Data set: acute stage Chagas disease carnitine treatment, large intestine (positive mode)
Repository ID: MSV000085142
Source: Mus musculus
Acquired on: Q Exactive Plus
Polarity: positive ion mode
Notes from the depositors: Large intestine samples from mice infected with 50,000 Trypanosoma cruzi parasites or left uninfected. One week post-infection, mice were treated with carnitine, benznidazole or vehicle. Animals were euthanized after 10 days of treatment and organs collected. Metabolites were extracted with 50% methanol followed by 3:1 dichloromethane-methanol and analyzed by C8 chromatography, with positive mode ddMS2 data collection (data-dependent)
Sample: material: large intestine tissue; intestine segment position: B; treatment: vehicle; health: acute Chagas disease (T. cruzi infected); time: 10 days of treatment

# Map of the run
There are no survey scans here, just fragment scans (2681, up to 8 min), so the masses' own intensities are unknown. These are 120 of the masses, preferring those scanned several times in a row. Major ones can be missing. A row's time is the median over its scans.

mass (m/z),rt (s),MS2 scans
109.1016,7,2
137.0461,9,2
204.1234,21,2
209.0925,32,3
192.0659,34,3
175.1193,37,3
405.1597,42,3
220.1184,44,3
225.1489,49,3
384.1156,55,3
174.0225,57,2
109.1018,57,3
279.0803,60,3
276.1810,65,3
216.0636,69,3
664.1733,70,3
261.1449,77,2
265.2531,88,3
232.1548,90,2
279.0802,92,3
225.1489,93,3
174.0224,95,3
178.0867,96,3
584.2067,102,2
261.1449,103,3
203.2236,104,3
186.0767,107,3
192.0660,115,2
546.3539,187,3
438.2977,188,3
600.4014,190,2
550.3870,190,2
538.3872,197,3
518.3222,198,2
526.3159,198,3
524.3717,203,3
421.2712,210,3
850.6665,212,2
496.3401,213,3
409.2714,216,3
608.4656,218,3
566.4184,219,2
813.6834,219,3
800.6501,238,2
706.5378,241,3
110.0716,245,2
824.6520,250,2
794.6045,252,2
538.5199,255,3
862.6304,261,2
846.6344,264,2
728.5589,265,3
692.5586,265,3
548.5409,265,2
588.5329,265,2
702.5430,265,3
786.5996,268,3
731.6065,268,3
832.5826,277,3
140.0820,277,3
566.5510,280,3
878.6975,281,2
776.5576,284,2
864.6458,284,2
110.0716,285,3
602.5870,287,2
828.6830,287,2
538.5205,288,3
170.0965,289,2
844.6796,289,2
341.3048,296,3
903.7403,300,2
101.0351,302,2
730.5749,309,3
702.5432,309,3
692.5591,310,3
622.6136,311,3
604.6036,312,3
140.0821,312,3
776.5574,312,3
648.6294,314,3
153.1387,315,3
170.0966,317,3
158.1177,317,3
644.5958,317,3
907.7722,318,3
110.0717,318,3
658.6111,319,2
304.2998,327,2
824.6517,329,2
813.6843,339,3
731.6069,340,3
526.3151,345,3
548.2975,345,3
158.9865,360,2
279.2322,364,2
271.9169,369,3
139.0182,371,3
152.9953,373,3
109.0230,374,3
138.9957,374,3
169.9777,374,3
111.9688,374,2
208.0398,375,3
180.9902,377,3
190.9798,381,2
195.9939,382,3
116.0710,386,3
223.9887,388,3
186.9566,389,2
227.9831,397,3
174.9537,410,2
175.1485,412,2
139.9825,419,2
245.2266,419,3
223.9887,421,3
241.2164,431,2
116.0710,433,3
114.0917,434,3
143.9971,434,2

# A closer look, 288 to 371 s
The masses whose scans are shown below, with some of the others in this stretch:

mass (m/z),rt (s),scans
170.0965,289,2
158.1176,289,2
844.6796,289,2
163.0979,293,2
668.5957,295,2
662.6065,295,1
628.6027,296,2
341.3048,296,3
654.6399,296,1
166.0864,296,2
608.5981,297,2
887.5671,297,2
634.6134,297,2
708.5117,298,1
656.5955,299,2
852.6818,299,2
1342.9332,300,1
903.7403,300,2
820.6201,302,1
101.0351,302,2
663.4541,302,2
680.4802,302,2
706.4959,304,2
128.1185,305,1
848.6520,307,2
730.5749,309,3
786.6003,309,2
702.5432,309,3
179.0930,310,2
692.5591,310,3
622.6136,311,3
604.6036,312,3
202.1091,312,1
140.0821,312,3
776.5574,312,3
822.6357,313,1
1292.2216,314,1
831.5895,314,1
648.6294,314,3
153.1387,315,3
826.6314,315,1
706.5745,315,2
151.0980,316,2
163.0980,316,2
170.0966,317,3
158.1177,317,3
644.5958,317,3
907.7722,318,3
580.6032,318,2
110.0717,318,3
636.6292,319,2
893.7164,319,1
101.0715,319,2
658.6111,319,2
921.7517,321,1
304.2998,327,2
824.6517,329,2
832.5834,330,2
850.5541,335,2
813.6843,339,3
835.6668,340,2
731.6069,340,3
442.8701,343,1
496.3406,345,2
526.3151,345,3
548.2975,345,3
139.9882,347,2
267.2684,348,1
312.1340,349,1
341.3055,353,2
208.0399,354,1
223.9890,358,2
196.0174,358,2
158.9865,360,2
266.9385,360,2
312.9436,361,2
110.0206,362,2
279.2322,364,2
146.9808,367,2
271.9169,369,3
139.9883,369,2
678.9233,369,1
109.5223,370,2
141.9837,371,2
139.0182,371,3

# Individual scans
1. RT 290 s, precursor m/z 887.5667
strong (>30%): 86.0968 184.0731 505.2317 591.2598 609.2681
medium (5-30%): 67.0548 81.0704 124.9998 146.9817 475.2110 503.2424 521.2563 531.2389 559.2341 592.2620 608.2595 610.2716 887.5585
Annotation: Low-mass fragments fit 86.0968 C5H12N+, 81.0704 C6H9+, 67.0548 C5H7+.

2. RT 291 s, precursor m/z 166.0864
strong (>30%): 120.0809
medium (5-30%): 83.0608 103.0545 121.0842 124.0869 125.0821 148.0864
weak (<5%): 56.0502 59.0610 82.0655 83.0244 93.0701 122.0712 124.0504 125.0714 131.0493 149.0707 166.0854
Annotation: Likely Phenylalanine, NC(Cc1ccccc1)C(=O)O (C9H11NO2, [M+H]+). Likely class: Carboxylic acids and derivatives.
Assigned peaks: m/z 103.0545 C8H7+; m/z 120.0809 C8H10N+ phenylalanine immonium; m/z 166.0854 C9H12NO2+ (precursor)
Structure candidates for C9H11NO2 [M+H]+, most likely first: Phenylalanine, NC(Cc1ccccc1)C(=O)O: 0.88; not listed: 0.12

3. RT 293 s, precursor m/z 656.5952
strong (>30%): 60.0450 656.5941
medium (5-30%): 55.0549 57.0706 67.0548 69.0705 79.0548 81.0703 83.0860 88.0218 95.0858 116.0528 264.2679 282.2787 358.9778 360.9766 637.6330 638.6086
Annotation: C41H79NNaO3+; most likely C41H79NO3 as [M+Na]+. No structure assigned.
Assigned peaks: m/z 55.0549 C4H7+; m/z 57.0706 C4H9+; m/z 60.0450 C2H6NO+; m/z 67.0548 C5H7+; m/z 69.0705 C5H9+; m/z 79.0548 C6H7+; m/z 81.0703 C6H9+; m/z 83.0860 C6H11+; m/z 95.0858 C7H11+; m/z 282.2787 C18H36NO+; m/z 656.5941 C41H79NNaO3+ (precursor)

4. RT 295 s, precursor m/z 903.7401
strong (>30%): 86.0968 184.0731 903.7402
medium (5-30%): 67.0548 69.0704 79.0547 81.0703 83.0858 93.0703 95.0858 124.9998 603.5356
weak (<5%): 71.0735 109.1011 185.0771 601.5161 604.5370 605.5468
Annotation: Low-mass fragments fit 95.0858 C7H11+, 93.0703 C7H9+, 86.0968 C5H12N+, 83.0858 C6H11+, 81.0703 C6H9+, 79.0547 C6H7+, 69.0704 C5H9+, 67.0548 C5H7+.

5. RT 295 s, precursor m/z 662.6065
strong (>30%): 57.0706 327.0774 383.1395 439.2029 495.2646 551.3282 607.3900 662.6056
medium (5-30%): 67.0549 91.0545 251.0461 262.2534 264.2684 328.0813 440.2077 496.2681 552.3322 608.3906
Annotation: Tentative composition C40H81NNaO4+. Another ion of the same compound would help confirm this. Much of the strong signal is not assigned to this ion.

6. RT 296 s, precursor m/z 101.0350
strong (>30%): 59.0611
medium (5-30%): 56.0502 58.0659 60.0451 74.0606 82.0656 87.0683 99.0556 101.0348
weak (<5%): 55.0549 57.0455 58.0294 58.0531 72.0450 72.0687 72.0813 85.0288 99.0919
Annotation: C3H5N2O2+; most likely C3H4N2O2 as [M+H]+. No structure assigned. Much of the strong signal is not assigned to this ion.

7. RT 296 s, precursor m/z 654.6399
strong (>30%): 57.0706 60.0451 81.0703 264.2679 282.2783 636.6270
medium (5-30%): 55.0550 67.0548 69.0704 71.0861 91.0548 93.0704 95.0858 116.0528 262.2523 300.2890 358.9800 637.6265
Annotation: Tentatively the lipid Cer 41:0;O3 (C41H83NO4, [M+H]+).
Assigned peaks: m/z 55.0550 C4H7+; m/z 57.0706 C4H9+; m/z 60.0451 C2H6NO+; m/z 67.0548 C5H7+; m/z 69.0704 C5H9+; m/z 71.0861 C5H11+; m/z 81.0703 C6H9+; m/z 91.0548 C7H7+; m/z 93.0704 C7H9+; m/z 95.0858 C7H11+; m/z 262.2523 C18H32N+; m/z 264.2679 C18H34N+; m/z 300.2890 C18H38NO2+

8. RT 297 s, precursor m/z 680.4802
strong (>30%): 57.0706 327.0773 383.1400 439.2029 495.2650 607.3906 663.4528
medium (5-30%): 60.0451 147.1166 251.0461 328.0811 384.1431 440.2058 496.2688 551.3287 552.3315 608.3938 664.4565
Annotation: Likely Tris(2,4-di-tert-butylphenyl)phosphate, CC(C)(C)c1ccc(OP(=O)(Oc2ccc(C(C)(C)C)cc2C(C)(C)C)Oc2ccc(C(C)(C)C)cc2C(C)(C)C)c(C(C)(C)C)c1 (C42H63O4P, [M+NH4]+). Likely class: Organic phosphoric acids and derivatives.
Assigned peaks: m/z 57.0706 C4H9+; m/z 147.1166 C11H15+; m/z 251.0461 C12H12O4P+; m/z 327.0773 C18H16O4P+; m/z 383.1400 C22H24O4P+; m/z 439.2029 C26H32O4P+; m/z 495.2650 C30H40O4P+; m/z 551.3287 C34H48O4P+; m/z 607.3906 C38H56O4P+; m/z 663.4528 C42H64O4P+
Structure candidates for C42H63O4P [M+NH4]+, most likely first: Tris(2,4-di-tert-butylphenyl)phosphate, CC(C)(C)c1ccc(OP(=O)(Oc2ccc(C(C)(C)C)cc2C(C)(C)C)Oc2ccc(C(C)(C)C)cc2C(C)(C)C)c(C(C)(C)C)c1: 0.72; not listed: 0.28

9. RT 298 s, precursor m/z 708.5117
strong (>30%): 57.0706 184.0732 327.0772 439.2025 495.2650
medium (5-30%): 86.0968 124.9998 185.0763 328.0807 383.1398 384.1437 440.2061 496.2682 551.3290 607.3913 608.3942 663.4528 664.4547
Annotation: Precursor loses C2H7N to 663.4528. Low-mass fragments fit 86.0968 C5H12N+, 57.0706 C4H9+.

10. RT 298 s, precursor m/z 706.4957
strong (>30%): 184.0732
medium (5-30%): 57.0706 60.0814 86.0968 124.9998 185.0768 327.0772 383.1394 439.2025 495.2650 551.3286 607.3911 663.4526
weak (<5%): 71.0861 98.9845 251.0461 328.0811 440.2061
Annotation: Low-mass fragments fit 86.0968 C5H12N+, 60.0814 C3H10N+, 57.0706 C4H9+.

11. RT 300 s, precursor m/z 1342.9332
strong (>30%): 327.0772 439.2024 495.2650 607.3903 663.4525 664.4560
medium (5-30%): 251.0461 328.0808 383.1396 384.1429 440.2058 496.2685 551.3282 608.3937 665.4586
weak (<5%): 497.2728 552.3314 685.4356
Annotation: Ion formula C84H130NO8P2+; adduct and structure open. Another ion of the same compound would help confirm this.

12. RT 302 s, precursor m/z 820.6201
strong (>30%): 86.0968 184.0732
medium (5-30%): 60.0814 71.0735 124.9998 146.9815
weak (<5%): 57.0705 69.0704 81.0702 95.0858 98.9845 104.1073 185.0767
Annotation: Probably PC O-40:6, C48H86NO7P, as [M+H]+.
Assigned peaks: m/z 60.0814 C3H10N+; m/z 86.0968 C5H12N+; m/z 124.9998 C2H6O4P+; m/z 184.0732 C5H15NO4P+

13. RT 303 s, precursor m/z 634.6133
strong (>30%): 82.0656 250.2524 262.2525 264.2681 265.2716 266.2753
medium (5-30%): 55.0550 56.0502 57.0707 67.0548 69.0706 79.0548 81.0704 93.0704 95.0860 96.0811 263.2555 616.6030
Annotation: Appears at about the same time as scan 3, and the two masses fit one molecule, C41H79NO3, as [M+Na]+ there and [M+H]+ here. Lipid: Cer 41:2;O2 (C41H79NO3, [M+H]+).
Assigned peaks: m/z 55.0550 C4H7+; m/z 56.0502 C3H6N+; m/z 57.0707 C4H9+; m/z 67.0548 C5H7+; m/z 69.0706 C5H9+; m/z 79.0548 C6H7+; m/z 81.0704 C6H9+; m/z 82.0656 C5H8N+; m/z 93.0704 C7H9+; m/z 95.0860 C7H11+; m/z 96.0811 C6H10N+; m/z 250.2524 C17H32N+; m/z 262.2525 C18H32N+; m/z 264.2681 C18H34N+; m/z 616.6030 C41H78NO2+

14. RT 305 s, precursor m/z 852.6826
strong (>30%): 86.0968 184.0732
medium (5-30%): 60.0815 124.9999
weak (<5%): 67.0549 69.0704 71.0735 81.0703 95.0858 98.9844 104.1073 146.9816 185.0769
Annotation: Tentatively the lipid PC O-42:4 (C50H94NO7P, [M+H]+).
Assigned peaks: m/z 60.0815 C3H10N+; m/z 86.0968 C5H12N+; m/z 124.9999 C2H6O4P+; m/z 184.0732 C5H15NO4P+

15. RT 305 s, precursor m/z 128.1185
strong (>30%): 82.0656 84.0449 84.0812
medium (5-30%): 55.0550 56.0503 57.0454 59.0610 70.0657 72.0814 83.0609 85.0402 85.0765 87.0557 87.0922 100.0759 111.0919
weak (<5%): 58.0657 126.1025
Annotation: Ion formula C6H14N3+; adduct and structure open.
Assigned peaks: m/z 55.0550 C4H7+; m/z 56.0503 C3H6N+; m/z 57.0454 C2H5N2+; m/z 58.0657 C3H8N+; m/z 59.0610 C2H7N2+; m/z 70.0657 C4H8N+; m/z 72.0814 C4H10N+; m/z 82.0656 C5H8N+; m/z 83.0609 C4H7N2+; m/z 84.0812 C5H10N+; m/z 85.0765 C4H9N2+; m/z 87.0922 C4H11N2+; m/z 111.0919 C6H11N2+

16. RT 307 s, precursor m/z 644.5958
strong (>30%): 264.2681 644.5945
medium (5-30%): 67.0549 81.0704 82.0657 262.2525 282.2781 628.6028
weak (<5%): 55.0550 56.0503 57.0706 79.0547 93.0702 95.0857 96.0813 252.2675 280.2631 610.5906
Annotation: Tentatively the lipid Cer 40:1;O2 (C40H79NO3, [M+Na]+).
Assigned peaks: m/z 55.0550 C4H7+; m/z 56.0503 C3H6N+; m/z 57.0706 C4H9+; m/z 67.0549 C5H7+; m/z 79.0547 C6H7+; m/z 81.0704 C6H9+; m/z 82.0657 C5H8N+; m/z 93.0702 C7H9+; m/z 95.0857 C7H11+; m/z 96.0813 C6H10N+; m/z 644.5945 C40H79NNaO3+ (precursor)

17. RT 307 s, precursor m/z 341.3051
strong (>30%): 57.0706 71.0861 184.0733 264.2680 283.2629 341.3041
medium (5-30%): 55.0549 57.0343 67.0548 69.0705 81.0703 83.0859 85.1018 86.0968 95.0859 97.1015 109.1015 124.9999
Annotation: Low-mass fragments fit 109.1015 C8H13+, 97.1015 C7H13+, 95.0859 C7H11+, 86.0968 C5H12N+, 85.1018 C6H13+, 83.0859 C6H11+, 81.0703 C6H9+, 71.0861 C5H11+, 69.0705 C5H9+, 67.0548 C5H7+, 57.0706 C4H9+, 57.0343 C3H5O+, 55.0549 C4H7+.

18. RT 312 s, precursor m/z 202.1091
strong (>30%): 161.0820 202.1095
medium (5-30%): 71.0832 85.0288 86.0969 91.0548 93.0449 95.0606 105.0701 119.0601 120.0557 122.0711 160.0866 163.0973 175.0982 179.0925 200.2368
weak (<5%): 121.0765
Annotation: Tentative composition C10H12N5+.
Assigned peaks: m/z 91.0548 C7H7+; m/z 93.0449 C5H5N2+; m/z 95.0606 C5H7N2+; m/z 119.0601 C7H7N2+; m/z 120.0557 C6H6N3+; m/z 121.0765 C7H9N2+; m/z 122.0711 C6H8N3+; m/z 160.0866 C9H10N3+; m/z 161.0820 C8H9N4+; m/z 163.0973 C8H11N4+; m/z 175.0982 C9H11N4+; m/z 202.1095 C10H12N5+ (precursor)

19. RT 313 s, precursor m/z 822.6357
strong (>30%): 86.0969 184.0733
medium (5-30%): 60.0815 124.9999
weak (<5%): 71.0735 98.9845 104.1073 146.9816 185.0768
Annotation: Probably PC O-40:5, C48H88NO7P, as [M+H]+.
Assigned peaks: m/z 60.0815 C3H10N+; m/z 86.0969 C5H12N+; m/z 124.9999 C2H6O4P+; m/z 184.0733 C5H15NO4P+

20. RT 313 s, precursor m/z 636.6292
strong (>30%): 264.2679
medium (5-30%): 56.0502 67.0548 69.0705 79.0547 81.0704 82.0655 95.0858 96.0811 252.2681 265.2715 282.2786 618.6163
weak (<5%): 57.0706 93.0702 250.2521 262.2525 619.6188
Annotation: Level 3: Cer 18:1;O2/23:0 | C41H81NO3 | [M+H]+.
Assigned peaks: m/z 56.0502 C3H6N+; m/z 57.0706 C4H9+; m/z 67.0548 C5H7+; m/z 69.0705 C5H9+; m/z 79.0547 C6H7+; m/z 81.0704 C6H9+; m/z 82.0655 C5H8N+; m/z 93.0702 C7H9+; m/z 95.0858 C7H11+; m/z 96.0811 C6H10N+; m/z 252.2681 C17H34N+; m/z 264.2679 C18H34N+; m/z 282.2786 C18H36NO+

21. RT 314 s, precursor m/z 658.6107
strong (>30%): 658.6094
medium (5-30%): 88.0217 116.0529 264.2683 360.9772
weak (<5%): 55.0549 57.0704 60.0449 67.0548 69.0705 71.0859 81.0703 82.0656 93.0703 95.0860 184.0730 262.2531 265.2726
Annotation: Elutes with scan 20, and together they fit one molecule, C41H81NO3, as [M+H]+ there and [M+Na]+ here. That would make the ion C41H81NNaO3+.
Assigned peaks: m/z 55.0549 C4H7+; m/z 57.0704 C4H9+; m/z 60.0449 C2H6NO+; m/z 67.0548 C5H7+; m/z 69.0705 C5H9+; m/z 71.0859 C5H11+; m/z 81.0703 C6H9+; m/z 82.0656 C5H8N+; m/z 93.0703 C7H9+; m/z 95.0860 C7H11+; m/z 262.2531 C18H32N+; m/z 264.2683 C18H34N+; m/z 658.6094 C41H81NNaO3+ (precursor)

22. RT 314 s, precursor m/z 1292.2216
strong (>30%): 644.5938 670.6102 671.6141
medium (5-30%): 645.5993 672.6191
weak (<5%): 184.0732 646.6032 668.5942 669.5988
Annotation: Ion formula C84H159N2O6+; adduct and structure open. Another ion of the same compound would help confirm this. Much of the strong signal is not assigned to this ion.

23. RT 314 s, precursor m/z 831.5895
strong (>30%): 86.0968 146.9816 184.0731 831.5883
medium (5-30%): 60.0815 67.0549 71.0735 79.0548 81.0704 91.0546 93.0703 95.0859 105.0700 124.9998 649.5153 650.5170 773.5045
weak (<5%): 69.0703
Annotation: Low-mass fragments fit 105.0700 C8H9+, 95.0859 C7H11+, 93.0703 C7H9+, 91.0546 C7H7+, 86.0968 C5H12N+, 81.0704 C6H9+, 79.0548 C6H7+, 67.0549 C5H7+, 60.0815 C3H10N+.

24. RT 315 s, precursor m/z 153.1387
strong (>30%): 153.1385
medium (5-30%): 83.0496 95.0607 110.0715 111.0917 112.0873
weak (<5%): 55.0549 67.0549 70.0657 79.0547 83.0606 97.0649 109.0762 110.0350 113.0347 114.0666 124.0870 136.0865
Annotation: Tentative composition C9H17N2+. This scan alone may not settle the call.

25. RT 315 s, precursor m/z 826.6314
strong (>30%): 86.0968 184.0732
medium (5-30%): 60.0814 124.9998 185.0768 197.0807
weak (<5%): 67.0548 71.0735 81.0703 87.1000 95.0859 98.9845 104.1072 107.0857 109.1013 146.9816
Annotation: Tentative composition C47H89NO8P+.
Assigned peaks: m/z 60.0814 C3H10N+; m/z 81.0703 C6H9+; m/z 86.0968 C5H12N+; m/z 124.9998 C2H6O4P+; m/z 184.0732 C5H15NO4P+; m/z 197.0807 C10H13O4+

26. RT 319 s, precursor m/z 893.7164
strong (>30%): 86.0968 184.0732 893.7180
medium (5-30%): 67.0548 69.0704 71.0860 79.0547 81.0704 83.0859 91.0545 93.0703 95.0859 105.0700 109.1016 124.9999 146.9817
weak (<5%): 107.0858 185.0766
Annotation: Low-mass fragments fit 109.1016 C8H13+, 105.0700 C8H9+, 95.0859 C7H11+, 93.0703 C7H9+, 91.0545 C7H7+, 86.0968 C5H12N+, 83.0859 C6H11+, 81.0704 C6H9+, 79.0547 C6H7+, 71.0860 C5H11+, 69.0704 C5H9+, 67.0548 C5H7+.

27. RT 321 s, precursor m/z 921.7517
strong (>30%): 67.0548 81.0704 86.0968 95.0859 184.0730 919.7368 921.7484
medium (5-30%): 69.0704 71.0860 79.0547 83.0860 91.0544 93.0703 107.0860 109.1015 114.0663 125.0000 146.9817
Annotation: Low-mass fragments fit 114.0663 C4H8N3O+, 109.1015 C8H13+, 107.0860 C8H11+, 95.0859 C7H11+, 93.0703 C7H9+, 91.0544 C7H7+, 86.0968 C5H12N+, 83.0860 C6H11+, 81.0704 C6H9+, 79.0547 C6H7+, 71.0860 C5H11+, 69.0704 C5H9+, 67.0548 C5H7+. Commonly read as 91.0544 (benzyl or tropylium), though other structures fit.

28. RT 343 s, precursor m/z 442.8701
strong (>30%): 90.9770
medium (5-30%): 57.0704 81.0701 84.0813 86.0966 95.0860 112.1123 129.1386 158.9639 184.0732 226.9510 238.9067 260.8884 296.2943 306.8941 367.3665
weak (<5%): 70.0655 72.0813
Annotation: Low-mass fragments fit 129.1386 C7H17N2+, 112.1123 C7H14N+, 95.0860 C7H11+, 86.0966 C5H12N+, 84.0813 C5H10N+, 81.0701 C6H9+, 57.0704 C4H9+.

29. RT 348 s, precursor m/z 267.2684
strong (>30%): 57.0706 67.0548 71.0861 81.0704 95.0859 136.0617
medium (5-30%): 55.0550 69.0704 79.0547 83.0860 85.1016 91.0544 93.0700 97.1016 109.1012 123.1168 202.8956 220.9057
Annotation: Ion formula C18H35O+; adduct and structure open.
Assigned peaks: m/z 55.0550 C4H7+; m/z 57.0706 C4H9+; m/z 67.0548 C5H7+; m/z 69.0704 C5H9+; m/z 71.0861 C5H11+; m/z 79.0547 C6H7+; m/z 81.0704 C6H9+; m/z 83.0860 C6H11+; m/z 85.1016 C6H13+; m/z 93.0700 C7H9+; m/z 95.0859 C7H11+; m/z 97.1016 C7H13+; m/z 109.1012 C8H13+; m/z 123.1168 C9H15+

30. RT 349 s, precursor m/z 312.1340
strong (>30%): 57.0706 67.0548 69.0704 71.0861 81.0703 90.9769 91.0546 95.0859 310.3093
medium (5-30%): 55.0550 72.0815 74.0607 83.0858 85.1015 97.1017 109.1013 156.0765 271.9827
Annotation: Tentative composition C17H18N3O3+. The call may need more than this one scan.
Assigned peaks: m/z 55.0550 C4H7+; m/z 57.0706 C4H9+; m/z 67.0548 C5H7+; m/z 69.0704 C5H9+; m/z 71.0861 C5H11+; m/z 72.0815 C4H10N+; m/z 74.0607 C3H8NO+; m/z 81.0703 C6H9+; m/z 83.0858 C6H11+; m/z 91.0546 C7H7+; m/z 95.0859 C7H11+; m/z 97.1017 C7H13+; m/z 109.1013 C8H13+; m/z 156.0765 C6H10N3O2+

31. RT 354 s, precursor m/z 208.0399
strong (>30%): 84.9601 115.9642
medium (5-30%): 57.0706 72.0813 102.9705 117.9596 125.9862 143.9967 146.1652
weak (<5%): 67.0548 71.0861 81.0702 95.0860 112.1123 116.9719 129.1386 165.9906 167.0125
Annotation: Low-mass fragments fit 72.0813 C4H10N+, 57.0706 C4H9+.

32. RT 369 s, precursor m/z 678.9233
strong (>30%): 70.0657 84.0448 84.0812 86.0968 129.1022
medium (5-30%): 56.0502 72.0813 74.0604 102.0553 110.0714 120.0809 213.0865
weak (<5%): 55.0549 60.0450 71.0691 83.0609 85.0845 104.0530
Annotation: Low-mass fragments fit 120.0809 C8H10N+, 110.0714 C5H8N3+, 102.0553 C4H8NO2+, 86.0968 C5H12N+, 84.0812 C5H10N+, 84.0448 C4H6NO+, 74.0604 C3H8NO+, 72.0813 C4H10N+, 70.0657 C4H8N+, 56.0502 C3H6N+. Commonly read as 110.0714 (histidine immonium), 86.0968 (leucine or isoleucine immonium), 84.0812 (lysine or pipecolate immonium), though other structures fit.

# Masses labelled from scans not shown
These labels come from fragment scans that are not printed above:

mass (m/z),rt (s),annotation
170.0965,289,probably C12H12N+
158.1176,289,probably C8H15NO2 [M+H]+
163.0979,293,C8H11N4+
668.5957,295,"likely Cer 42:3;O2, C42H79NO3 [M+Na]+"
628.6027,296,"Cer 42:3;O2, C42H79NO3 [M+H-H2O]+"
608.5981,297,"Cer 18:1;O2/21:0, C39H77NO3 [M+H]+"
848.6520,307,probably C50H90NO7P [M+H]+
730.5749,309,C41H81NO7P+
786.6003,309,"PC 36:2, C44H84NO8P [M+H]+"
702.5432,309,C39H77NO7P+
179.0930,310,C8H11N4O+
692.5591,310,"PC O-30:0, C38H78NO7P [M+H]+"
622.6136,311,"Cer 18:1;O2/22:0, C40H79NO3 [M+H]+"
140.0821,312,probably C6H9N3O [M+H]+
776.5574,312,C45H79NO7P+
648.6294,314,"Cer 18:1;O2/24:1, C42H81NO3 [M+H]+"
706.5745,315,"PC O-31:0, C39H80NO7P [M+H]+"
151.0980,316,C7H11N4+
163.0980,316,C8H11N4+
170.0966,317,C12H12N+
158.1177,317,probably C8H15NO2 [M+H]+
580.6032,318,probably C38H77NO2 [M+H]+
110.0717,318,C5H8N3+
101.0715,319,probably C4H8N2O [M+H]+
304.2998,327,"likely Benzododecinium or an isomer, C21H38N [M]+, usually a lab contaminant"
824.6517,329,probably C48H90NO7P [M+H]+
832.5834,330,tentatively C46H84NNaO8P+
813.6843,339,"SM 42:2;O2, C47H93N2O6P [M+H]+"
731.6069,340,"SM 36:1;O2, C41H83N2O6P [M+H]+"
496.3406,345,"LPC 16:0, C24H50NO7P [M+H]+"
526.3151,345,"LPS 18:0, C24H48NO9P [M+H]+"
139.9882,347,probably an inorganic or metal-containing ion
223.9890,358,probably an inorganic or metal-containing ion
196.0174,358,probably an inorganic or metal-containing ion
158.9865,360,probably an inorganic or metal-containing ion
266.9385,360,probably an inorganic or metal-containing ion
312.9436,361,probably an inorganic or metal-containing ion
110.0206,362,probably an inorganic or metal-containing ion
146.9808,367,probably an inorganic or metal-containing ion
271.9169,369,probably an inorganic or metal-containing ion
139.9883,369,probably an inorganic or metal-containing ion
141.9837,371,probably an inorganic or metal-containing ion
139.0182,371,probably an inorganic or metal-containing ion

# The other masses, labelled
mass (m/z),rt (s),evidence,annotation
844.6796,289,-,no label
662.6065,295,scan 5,tentatively C40H81NNaO4+ (the spectrum may be mixed)
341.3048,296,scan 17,no label
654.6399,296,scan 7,"tentatively Cer 41:0;O3, C41H83NO4 [M+H]+"
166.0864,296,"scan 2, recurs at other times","likely Phenylalanine, C9H11NO2 [M+H]+ (perhaps background, or a peak's tail)"
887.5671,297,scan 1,no label
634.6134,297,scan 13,"Cer 41:2;O2, C41H79NO3 [M+H]+"
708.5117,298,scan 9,no label
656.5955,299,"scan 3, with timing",probably [M+Na]+ of the molecule that gives 634.6134 (Cer 41:2;O2)
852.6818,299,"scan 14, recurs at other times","tentatively PC O-42:4, C50H94NO7P [M+H]+ (perhaps background, or a peak's tail)"
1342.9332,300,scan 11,probably C84H130NO8P2+
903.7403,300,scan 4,no label
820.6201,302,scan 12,"likely PC O-40:6, C48H86NO7P [M+H]+"
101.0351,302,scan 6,probably C3H4N2O2 [M+H]+ (the spectrum may be mixed)
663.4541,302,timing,"probably [M+H]+ of the molecule that gives 680.4802 (likely Tris(2,4-di-tert-butylphenyl)phosphate), usually a lab contaminant"
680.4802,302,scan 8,"likely Tris(2,4-di-tert-butylphenyl)phosphate, C42H63O4P [M+NH4]+, usually a lab contaminant"
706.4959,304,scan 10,no label
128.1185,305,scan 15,C6H14N3+
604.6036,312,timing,probably [M+H-H2O]+ of the molecule that gives 622.6136 (Cer 18:1;O2/22:0)
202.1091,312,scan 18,tentatively C10H12N5+
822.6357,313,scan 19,"likely PC O-40:5, C48H88NO7P [M+H]+"
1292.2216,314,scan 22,probably C84H159N2O6+ (the spectrum may be mixed)
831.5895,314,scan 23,no label
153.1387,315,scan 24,tentatively C9H17N2+
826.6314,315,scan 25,tentatively C47H89NO8P+
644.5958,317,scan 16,"tentatively Cer 40:1;O2, C40H79NO3 [M+Na]+"
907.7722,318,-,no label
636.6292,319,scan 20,"Cer 18:1;O2/23:0, C41H81NO3 [M+H]+"
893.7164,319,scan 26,no label
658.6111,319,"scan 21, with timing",probably [M+Na]+ of the molecule that gives 636.6292 (Cer 18:1;O2/23:0)
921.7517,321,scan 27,no label
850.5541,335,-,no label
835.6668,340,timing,probably [M+Na]+ of the molecule that gives 813.6843 (SM 42:2;O2)
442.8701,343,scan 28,no label
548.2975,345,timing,probably [M+Na]+ of the molecule that gives 526.3151 (LPS 18:0)
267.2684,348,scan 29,C18H35O+
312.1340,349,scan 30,tentatively C17H18N3O3+
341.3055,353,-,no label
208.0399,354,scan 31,no label
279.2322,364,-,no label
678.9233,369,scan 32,no label
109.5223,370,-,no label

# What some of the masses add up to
- At 297 s, 2 masses probably come from one molecule, Cer 41:2;O2 (C41H79NO3): 634.6134 [M+H]+ and 656.5955 [M+Na]+.
- At 302 s, 2 masses probably come from one molecule, likely Tris(2,4-di-tert-butylphenyl)phosphate (C42H63O4P), usually a lab contaminant: 680.4802 [M+NH4]+ and 663.4541 [M+H]+.
- At 311 s, 2 masses probably come from one molecule, Cer 18:1;O2/22:0 (C40H79NO3): 622.6136 [M+H]+ and 604.6036 [M+H-H2O]+.
- At 319 s, 2 masses probably come from one molecule, Cer 18:1;O2/23:0 (C41H81NO3): 636.6292 [M+H]+ and 658.6111 [M+Na]+.
- At 339 s, 2 masses probably come from one molecule, SM 42:2;O2 (C47H93N2O6P): 813.6843 [M+H]+ and 835.6668 [M+Na]+.
- At 345 s, 2 masses probably come from one molecule, LPS 18:0 (C24H48NO9P): 526.3151 [M+H]+ and 548.2975 [M+Na]+.